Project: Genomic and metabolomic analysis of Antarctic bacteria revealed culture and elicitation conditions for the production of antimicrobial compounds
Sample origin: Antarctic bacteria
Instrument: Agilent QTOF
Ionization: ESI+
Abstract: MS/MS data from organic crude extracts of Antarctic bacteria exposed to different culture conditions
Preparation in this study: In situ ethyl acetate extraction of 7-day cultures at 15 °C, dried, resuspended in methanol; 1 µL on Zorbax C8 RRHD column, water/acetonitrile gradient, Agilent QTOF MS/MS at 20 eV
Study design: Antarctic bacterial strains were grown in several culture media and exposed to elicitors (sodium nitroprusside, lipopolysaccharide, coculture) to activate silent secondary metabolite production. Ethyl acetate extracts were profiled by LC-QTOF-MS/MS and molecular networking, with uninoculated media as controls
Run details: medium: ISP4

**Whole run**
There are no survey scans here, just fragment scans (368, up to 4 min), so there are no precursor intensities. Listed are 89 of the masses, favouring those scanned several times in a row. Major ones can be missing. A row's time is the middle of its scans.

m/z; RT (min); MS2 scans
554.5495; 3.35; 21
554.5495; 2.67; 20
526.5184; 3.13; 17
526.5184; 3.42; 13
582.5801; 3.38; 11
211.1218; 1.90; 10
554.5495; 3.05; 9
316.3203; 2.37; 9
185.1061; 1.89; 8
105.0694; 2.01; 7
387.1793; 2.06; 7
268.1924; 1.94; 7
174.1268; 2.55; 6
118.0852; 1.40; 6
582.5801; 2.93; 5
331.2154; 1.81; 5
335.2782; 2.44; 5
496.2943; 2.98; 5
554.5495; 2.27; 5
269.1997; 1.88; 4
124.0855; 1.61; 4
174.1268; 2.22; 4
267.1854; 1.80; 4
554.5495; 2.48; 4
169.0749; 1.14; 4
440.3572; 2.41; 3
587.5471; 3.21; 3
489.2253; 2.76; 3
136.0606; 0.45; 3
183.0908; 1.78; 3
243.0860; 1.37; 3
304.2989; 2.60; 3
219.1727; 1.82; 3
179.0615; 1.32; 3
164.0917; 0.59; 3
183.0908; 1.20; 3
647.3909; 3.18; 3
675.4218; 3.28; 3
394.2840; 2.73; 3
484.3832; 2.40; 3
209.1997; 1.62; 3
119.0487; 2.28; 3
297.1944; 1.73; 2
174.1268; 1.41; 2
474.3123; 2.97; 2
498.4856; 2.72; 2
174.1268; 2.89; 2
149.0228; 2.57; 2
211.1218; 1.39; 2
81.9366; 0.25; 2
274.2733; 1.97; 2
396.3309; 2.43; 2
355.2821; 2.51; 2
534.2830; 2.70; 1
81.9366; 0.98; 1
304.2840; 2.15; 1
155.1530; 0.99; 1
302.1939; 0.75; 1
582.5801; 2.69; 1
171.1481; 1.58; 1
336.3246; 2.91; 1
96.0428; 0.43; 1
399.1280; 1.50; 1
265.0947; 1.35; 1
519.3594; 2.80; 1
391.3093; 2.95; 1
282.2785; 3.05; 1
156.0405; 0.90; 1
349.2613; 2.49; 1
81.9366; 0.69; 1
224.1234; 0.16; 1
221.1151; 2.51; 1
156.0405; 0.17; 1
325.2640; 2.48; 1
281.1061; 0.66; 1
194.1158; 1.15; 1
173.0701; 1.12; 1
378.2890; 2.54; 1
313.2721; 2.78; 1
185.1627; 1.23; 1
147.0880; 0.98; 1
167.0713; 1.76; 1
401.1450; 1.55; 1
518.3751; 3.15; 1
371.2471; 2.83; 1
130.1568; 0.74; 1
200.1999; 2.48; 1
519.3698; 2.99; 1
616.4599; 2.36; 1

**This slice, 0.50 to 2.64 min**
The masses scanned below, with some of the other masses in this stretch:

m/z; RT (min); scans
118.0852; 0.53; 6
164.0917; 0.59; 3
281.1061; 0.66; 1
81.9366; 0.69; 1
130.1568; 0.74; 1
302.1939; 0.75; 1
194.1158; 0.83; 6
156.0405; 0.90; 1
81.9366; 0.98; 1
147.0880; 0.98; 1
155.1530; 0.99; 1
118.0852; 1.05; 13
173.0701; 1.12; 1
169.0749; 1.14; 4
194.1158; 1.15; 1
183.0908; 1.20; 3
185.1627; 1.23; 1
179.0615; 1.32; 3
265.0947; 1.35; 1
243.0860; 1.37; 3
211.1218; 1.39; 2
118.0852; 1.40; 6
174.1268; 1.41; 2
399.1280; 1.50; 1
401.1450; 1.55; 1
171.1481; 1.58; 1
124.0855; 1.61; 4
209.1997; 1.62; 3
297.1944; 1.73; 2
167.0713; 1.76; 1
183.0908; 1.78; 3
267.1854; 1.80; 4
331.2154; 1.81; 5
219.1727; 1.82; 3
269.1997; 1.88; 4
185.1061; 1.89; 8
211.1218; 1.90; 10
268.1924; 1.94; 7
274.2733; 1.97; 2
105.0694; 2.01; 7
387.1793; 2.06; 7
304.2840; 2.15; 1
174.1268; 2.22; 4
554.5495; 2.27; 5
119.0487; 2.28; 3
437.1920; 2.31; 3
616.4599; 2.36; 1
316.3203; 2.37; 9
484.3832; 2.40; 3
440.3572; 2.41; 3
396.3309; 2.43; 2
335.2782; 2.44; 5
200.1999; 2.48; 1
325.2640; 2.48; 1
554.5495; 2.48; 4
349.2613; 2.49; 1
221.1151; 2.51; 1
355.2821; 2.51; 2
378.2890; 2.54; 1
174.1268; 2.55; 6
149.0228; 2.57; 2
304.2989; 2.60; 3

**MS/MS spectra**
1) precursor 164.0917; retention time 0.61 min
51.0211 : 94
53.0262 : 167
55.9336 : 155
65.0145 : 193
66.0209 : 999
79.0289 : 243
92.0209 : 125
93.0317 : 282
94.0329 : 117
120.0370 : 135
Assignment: [M+H]+ of C7H9N5; best candidate, uncertain: 6-dimethylaminopurine, CN(C)c1ncnc2nc[nH]c12.
Structure candidates for C7H9N5 [M+H]+, most likely first:
6-dimethylaminopurine, CN(C)c1ncnc2nc[nH]c12 52%
N,N-dimethylpurin-4-amine, CN(C)C12N=CN=CC1=NC=N2 5%
none of these 43%
Assigned peaks:
51.0211 = C4H3+
65.0145 = C3HN2+ loss of C4H9N3
79.0289 = C4H3N2+ loss of C3H7N3

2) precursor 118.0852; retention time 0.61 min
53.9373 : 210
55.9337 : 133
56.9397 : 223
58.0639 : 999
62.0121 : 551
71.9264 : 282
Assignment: Composition C5H12NO2+; not identified further. A better scan would help confirm this. Some main peaks are unassigned, so the spectrum may be mixed.

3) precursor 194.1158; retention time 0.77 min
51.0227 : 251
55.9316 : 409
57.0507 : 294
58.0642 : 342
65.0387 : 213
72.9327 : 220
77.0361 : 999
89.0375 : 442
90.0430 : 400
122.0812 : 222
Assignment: Ion formula probably C11H16NO2+. Some main peaks are unassigned, so the spectrum may be mixed.

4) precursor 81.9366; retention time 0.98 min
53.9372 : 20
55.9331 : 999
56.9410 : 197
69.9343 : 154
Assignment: Likely inorganic or metal-containing ion.

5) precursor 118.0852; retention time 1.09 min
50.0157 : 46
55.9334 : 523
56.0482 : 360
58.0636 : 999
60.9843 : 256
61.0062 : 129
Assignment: Ion formula probably C5H12NO2+.
Assigned peaks:
56.0482 = C3H6N+ loss of C2H6O2
58.0636 = C3H8N+ loss of C2H4O2

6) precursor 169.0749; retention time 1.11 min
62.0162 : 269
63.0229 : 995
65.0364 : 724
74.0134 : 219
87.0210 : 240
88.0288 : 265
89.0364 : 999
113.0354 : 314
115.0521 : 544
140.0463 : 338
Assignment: Composition C11H9N2+; not identified further. A better scan would help confirm this. Some main peaks are unassigned, so the spectrum may be mixed.

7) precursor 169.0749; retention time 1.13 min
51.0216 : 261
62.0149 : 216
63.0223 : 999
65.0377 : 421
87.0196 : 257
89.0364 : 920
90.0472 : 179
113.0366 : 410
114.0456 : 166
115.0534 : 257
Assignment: [M+H]+ of C11H8N2; best candidate, uncertain: Norharman, c1ccc2c(c1)[nH]c1cnccc12.
Structure candidates for C11H8N2 [M+H]+, most likely first:
Norharman, c1ccc2c(c1)[nH]c1cnccc12 52%
C1=Cc2c[nH]c3cccc(c23)C=N1 4%
none of these 44%
Assigned peaks:
51.0216 = C4H3+
63.0223 = C5H3+
65.0377 = C5H5+
113.0366 = C9H5+ loss of C2H4N2
115.0534 = C9H7+ loss of C2H2N2

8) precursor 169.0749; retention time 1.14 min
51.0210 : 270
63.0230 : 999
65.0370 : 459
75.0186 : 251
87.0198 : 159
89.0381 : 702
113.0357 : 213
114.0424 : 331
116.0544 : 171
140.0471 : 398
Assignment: C11H9N2+; most likely C11H8N2 as [M+H]+. No structure assigned. A better scan would help confirm this.
Structure candidates for C11H8N2 [M+H]+, most likely first:
Norharman, c1ccc2c(c1)[nH]c1cnccc12 18%
C1=Cc2c[nH]c3cccc(c23)C=N1 7%
none of these 75%
Assigned peaks:
63.0230 = C5H3+
65.0370 = C5H5+
89.0381 = C7H5+ loss of C4H4N2

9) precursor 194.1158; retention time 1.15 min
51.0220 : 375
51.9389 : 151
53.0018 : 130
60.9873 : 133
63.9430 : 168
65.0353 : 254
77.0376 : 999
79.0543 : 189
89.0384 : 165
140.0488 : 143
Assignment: C11H16NO2+; most likely C11H15NO2 as [M+H]+. No structure assigned.
Assigned peaks:
51.0220 = C4H3+
53.0018 = C3HO+
77.0376 = C6H5+
79.0543 = C6H7+
89.0384 = C7H5+

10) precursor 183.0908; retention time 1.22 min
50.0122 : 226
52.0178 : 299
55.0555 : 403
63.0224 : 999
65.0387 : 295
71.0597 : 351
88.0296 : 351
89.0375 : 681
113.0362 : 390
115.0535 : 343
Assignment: Ion formula probably C12H11N2+.
Assigned peaks:
52.0178 = C3H2N+
55.0555 = C4H7+
63.0224 = C5H3+
65.0387 = C5H5+
89.0375 = C7H5+ loss of C5H6N2
115.0535 = C9H7+ loss of C3H4N2

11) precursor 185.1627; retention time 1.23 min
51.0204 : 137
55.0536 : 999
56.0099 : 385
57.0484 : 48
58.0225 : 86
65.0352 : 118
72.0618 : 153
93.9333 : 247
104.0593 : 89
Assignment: Ion formula probably C10H21N2O+. A better scan would help confirm this. Some main peaks are unassigned, so the spectrum may be mixed.

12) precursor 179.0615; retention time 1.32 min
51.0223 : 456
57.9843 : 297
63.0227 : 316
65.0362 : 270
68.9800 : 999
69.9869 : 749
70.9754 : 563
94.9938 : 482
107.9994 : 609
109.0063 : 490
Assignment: Ion formula probably C9H11N2S+. A better scan would help confirm this. Some main peaks are unassigned, so the spectrum may be mixed.

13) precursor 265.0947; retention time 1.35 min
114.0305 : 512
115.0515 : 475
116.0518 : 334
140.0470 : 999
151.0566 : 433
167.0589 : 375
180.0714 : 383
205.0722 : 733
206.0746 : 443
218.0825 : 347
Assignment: Ion formula probably C16H13N2O2+. A better scan would help confirm this. Some main peaks are unassigned, so the spectrum may be mixed.

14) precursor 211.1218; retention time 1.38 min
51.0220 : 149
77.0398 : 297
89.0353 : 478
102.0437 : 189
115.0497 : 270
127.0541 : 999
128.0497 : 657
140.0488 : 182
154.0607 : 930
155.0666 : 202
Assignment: Ion formula probably C14H15N2+. A better scan would help confirm this.
Assigned peaks:
51.0220 = C4H3+
77.0398 = C6H5+
127.0541 = C10H7+ loss of C4H8N2
128.0497 = C9H6N+ loss of C5H9N
140.0488 = C10H6N+ loss of C4H9N

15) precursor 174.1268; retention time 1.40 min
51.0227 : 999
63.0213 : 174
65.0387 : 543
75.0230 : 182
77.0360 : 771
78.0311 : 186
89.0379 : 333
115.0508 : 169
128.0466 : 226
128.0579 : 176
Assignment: Composition C12H16N+; not identified further. A better scan would help confirm this.
Assigned peaks:
51.0227 = C4H3+
63.0213 = C5H3+
65.0387 = C5H5+
89.0379 = C7H5+ loss of C5H11N

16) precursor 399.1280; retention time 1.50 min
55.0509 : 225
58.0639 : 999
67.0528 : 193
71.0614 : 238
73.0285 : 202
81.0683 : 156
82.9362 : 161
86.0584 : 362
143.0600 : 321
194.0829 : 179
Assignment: By mass alone: 86.0584 C4H8NO+, 73.0285 C3H5O2+, 71.0614 C3H7N2+, 58.0639 C3H8N+. Candidate ion formulas, none certain: C19H19N4O6+ 0.10. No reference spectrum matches.

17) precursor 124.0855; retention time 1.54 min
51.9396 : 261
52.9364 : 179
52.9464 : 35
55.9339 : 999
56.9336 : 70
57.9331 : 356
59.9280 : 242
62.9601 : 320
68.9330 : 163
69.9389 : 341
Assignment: Likely inorganic or metal-containing ion. A better scan would help confirm this.

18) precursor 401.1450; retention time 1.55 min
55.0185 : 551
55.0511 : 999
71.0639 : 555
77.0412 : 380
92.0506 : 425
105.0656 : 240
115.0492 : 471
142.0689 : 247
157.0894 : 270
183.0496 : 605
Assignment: Mass differences fit C12H20O10 to 77.0412. By mass alone: 55.0185 C3H3O+. No formula scored well. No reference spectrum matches.

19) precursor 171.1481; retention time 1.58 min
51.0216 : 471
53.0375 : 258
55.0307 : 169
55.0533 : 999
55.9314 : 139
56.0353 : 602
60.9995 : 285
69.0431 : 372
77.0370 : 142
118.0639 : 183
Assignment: Ion formula probably C9H19N2O+.
Assigned peaks:
51.0216 = C4H3+
53.0375 = C4H5+
55.0533 = C4H7+
69.0431 = C3H5N2+
77.0370 = C6H5+

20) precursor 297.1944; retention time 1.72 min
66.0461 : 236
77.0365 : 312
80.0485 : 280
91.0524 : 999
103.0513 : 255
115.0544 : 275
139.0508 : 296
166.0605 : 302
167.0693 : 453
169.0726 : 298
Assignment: Ion formula probably C19H25N2O+. A better scan would help confirm this. Some main peaks are unassigned, so the spectrum may be mixed.

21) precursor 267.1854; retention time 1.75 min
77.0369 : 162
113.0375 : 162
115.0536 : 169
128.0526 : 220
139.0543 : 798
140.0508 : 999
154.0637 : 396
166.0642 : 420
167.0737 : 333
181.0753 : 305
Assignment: Likely calcium adduct ion: CaC14H29NO+.

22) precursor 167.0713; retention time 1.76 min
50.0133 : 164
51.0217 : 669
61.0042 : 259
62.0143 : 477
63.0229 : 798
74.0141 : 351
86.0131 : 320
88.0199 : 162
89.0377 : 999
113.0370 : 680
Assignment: Candidate ion formulas, none certain: C9H11O3+ 0.51. The first would be C9H10O3 as [M+H]+. Assuming C9H11O3+: assigned product ions: 113.0370 C9H5+, 89.0377 C7H5+, 63.0229 C5H3+, 51.0217 C4H3+. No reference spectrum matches.

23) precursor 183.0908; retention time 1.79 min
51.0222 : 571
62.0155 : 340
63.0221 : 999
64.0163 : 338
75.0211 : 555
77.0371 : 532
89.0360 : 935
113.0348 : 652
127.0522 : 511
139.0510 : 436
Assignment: C12H11N2+; most likely C12H10N2 as [M+H]+. No structure assigned.

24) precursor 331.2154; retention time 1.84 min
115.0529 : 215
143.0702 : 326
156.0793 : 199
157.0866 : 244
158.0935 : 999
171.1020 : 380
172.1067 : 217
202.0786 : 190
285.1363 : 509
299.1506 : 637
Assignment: Ion formula probably C23H27N2+. A better scan would help confirm this. Some main peaks are unassigned, so the spectrum may be mixed.

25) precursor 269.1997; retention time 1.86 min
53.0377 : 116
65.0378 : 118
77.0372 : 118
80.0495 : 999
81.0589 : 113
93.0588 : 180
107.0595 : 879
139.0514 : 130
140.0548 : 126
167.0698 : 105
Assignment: Likely 6PPD, CC(C)CC(C)Nc1ccc(Nc2ccccc2)cc1 (C18H24N2, [M+H]+).
Structure candidates for C18H24N2 [M+H]+, most likely first:
6PPD, CC(C)CC(C)Nc1ccc(Nc2ccccc2)cc1 88%
4-N-hexan-2-yl-1-N-phenylbenzene-1,4-diamine, CCCCC(C)Nc1ccc(Nc2ccccc2)cc1 4%
none of these 8%
Assigned peaks:
53.0377 = C4H5+
65.0378 = C5H5+
77.0372 = C6H5+ phenyl
80.0495 = C5H6N+
107.0595 = C6H7N2+

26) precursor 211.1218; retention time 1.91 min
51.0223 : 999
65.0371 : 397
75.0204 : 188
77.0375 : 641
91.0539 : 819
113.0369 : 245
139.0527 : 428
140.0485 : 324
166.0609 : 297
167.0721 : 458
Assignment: C14H15N2+; most likely C14H14N2 as [M+H]+. No structure assigned.
Structure candidates for C14H14N2 [M+H]+, most likely first:
N,N-diphenylaziridin-1-amine, c1ccc(N(c2ccccc2)N2CC2)cc1 7%
2-ethenyl-1,1-diphenylhydrazine, C=CNN(c1ccccc1)c1ccccc1 5%
none of these 88%
Assigned peaks:
51.0223 = C4H3+
65.0371 = C5H5+
77.0375 = C6H5+
91.0539 = C7H7+
113.0369 = C9H5+ loss of C5H10N2
139.0527 = C11H7+ loss of C3H8N2
140.0485 = C10H6N+ loss of C4H9N

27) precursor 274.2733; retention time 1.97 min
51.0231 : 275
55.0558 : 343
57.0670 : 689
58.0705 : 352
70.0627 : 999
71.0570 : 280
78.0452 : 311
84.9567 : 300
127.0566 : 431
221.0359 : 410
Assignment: C16H36NO2+; most likely C16H35NO2 as [M+H]+. No structure assigned. Some main peaks are unassigned, so the spectrum may be mixed.

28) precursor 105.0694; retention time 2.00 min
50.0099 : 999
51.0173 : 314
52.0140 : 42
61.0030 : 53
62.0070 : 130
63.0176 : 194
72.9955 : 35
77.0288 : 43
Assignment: Composition C8H9+; not identified further. Some main peaks are unassigned, so the spectrum may be mixed.

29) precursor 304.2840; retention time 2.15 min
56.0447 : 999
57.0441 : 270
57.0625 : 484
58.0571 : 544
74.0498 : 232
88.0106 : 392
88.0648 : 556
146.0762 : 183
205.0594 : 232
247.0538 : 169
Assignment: Ion formula probably C17H38NO3+. Another ion of the same compound would help confirm this. Some main peaks are unassigned, so the spectrum may be mixed.

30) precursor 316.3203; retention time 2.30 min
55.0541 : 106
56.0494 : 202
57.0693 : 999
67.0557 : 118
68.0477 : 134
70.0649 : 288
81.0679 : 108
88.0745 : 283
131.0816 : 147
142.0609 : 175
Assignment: Ion formula probably C19H42NO2+.
Assigned peaks:
55.0541 = C4H7+
57.0693 = C4H9+

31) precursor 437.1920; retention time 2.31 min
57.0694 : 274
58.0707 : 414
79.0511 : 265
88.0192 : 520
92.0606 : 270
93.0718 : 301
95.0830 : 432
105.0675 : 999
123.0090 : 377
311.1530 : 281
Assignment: Ion formula probably C24H30NaO6+. A better scan would help confirm this.
Structure candidates for C24H30O6 [M+Na]+, most likely first:
Eplerenone, COC(=O)C1CC2=CC(=O)CCC2(C)C23OC2CC2(C)C(CCC24CCC(=O)O4)C13 24%
none of these 76%
Assigned peaks:
57.0694 = C4H9+

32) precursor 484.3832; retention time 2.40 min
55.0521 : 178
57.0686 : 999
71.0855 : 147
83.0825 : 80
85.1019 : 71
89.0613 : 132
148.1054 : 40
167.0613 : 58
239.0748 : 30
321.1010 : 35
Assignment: [M+NH4]+ of C24H50O8; a weak lead is CCCCCCCCCCOCCOCCOCCOCCOCCOCCOCCO or something close to it. A better scan would help confirm this.
Assigned peaks:
57.0686 = C4H9+
71.0855 = C5H11+
85.1019 = C6H13+

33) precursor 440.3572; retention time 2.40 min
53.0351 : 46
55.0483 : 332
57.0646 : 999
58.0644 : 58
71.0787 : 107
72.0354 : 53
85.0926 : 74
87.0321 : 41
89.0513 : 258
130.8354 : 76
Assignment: Ion formula probably C22H50NO7+. A better scan would help confirm this. Some main peaks are unassigned, so the spectrum may be mixed.

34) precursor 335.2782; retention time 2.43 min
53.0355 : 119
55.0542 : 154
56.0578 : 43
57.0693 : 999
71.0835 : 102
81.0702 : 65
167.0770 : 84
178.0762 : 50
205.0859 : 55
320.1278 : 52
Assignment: C18H39O5+; most likely C18H38O5 as [M+H]+. No structure assigned. A better scan would help confirm this.
Structure candidates for C18H38O5 [M+H]+, most likely first:
2-[2-[2-(2-decoxyethoxy)ethoxy]ethoxy]ethanol, CCCCCCCCCCOCCOCCOCCOCCO 42%
2-[2-[2-[2-(3-methylnonoxy)ethoxy]ethoxy]ethoxy]ethanol, CCCCCCC(C)CCOCCOCCOCCOCCO 5%
none of these 53%
Assigned peaks:
55.0542 = C4H7+
57.0693 = C4H9+
81.0702 = C6H9+

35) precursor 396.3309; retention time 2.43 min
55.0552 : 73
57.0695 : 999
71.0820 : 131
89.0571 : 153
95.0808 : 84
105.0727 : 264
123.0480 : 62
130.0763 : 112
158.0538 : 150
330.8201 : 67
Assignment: C20H46NO6+; most likely C20H42O6 as [M+NH4]+. No structure assigned. A better scan would help confirm this.
Assigned peaks:
55.0552 = C4H7+
57.0695 = C4H9+

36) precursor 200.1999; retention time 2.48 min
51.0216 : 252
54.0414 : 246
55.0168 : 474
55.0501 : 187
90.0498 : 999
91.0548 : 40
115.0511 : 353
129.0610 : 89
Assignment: Composition C12H26NO+; not identified further. A better scan would help confirm this. Some main peaks are unassigned, so the spectrum may be mixed.

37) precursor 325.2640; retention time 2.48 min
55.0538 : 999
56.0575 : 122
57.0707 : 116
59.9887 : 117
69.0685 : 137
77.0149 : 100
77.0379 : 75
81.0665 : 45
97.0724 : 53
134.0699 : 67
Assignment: By mass alone: 69.0685 C5H9+, 57.0707 C4H9+, 55.0538 C4H7+. Candidate ion formulas, none certain: C22H33N2+ 0.15. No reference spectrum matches.

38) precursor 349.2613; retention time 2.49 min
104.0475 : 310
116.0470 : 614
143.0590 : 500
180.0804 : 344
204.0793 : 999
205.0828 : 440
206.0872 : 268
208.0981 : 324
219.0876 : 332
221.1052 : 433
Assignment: C24H33N2+; most likely C24H32N2 as [M+H]+. No structure assigned. Some main peaks are unassigned, so the spectrum may be mixed.

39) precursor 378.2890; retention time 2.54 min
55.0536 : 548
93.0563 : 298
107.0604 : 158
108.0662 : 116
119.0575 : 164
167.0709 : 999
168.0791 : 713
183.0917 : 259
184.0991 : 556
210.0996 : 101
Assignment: By mass alone: 55.0536 C4H7+. No formula scored well. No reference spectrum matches.

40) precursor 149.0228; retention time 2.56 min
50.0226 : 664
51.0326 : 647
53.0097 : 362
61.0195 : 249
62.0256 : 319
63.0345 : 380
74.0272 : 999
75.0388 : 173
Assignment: Ion formula probably C8H5O3+. Some main peaks are unassigned, so the spectrum may be mixed.

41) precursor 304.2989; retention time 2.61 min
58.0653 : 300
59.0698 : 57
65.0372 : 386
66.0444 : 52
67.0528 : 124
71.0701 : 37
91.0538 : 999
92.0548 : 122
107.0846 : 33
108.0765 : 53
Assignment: [M]+ of C21H38N; probably Benzododecinium, CCCCCCCCCCCC[N+](C)(C)Cc1ccccc1 or a near isomer.
Assigned peaks:
58.0653 = C3H8N+
65.0372 = C5H5+
67.0528 = C5H7+
91.0538 = C7H7+

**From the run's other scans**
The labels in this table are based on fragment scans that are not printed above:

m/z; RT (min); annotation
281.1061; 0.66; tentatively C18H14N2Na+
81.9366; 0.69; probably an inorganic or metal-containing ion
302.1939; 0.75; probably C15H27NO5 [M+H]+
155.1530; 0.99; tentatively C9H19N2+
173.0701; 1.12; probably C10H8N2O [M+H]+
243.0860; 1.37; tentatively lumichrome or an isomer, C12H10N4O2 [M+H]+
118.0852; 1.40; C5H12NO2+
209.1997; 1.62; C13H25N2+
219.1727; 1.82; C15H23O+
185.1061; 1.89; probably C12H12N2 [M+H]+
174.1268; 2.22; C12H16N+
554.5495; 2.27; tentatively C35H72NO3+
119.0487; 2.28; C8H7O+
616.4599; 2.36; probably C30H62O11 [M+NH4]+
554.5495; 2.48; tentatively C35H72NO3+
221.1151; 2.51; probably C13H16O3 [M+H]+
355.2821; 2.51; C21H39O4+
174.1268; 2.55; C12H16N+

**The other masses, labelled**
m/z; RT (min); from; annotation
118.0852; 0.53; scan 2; probably C5H12NO2+ (the spectrum may be mixed)
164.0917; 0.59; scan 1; tentatively 6-dimethylaminopurine, C7H9N5 [M+H]+
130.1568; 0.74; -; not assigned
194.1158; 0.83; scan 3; tentatively C11H16NO2+ (the spectrum may be mixed)
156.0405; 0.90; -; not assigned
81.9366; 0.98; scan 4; probably an inorganic or metal-containing ion
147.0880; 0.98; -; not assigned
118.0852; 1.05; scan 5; tentatively C5H12NO2+
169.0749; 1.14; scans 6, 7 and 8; tentatively Norharman, C11H8N2 [M+H]+
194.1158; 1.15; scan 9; probably C11H15NO2 [M+H]+
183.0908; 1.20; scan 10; tentatively C12H11N2+
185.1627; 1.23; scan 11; tentatively C10H21N2O+ (the spectrum may be mixed)
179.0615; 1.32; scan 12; tentatively C9H11N2S+ (the spectrum may be mixed)
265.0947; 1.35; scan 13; tentatively C16H13N2O2+ (the spectrum may be mixed)
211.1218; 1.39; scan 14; tentatively C14H15N2+
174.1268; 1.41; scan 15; probably C12H16N+
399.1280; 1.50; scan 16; not assigned
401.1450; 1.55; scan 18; not assigned
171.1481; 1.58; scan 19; tentatively C9H19N2O+
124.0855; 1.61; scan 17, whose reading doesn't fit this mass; not assigned
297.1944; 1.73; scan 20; tentatively C19H25N2O+ (the spectrum may be mixed)
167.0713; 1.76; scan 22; not assigned
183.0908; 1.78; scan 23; probably C12H10N2 [M+H]+
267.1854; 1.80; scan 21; probably a calcium adduct ion
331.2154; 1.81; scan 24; tentatively C23H27N2+ (the spectrum may be mixed)
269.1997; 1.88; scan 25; likely 6PPD, C18H24N2 [M+H]+, usually a lab contaminant
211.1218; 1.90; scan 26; probably C14H14N2 [M+H]+
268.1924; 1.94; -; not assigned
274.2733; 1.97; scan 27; probably C16H35NO2 [M+H]+ (the spectrum may be mixed)
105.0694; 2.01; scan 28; probably C8H9+ (the spectrum may be mixed)
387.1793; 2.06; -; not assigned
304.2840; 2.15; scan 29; tentatively C17H38NO3+ (the spectrum may be mixed)
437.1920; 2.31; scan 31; tentatively C24H30NaO6+
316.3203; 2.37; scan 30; tentatively C19H42NO2+
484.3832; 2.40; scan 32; tentatively CCCCCCCCCCOCCOCCOCCOCCOCCOCCOCCO or an isomer, C24H50O8 [M+NH4]+, usually a lab contaminant
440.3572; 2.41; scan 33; tentatively C22H50NO7+ (the spectrum may be mixed)
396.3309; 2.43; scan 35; probably C20H42O6 [M+NH4]+
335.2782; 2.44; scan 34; probably C18H38O5 [M+H]+
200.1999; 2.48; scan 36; probably C12H26NO+ (the spectrum may be mixed)
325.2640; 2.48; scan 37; not assigned
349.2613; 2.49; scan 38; probably C24H32N2 [M+H]+ (the spectrum may be mixed)
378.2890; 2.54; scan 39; not assigned
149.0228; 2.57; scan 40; tentatively C8H5O3+ (the spectrum may be mixed)
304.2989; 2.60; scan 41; likely Benzododecinium or an isomer, C21H38N [M]+, usually a lab contaminant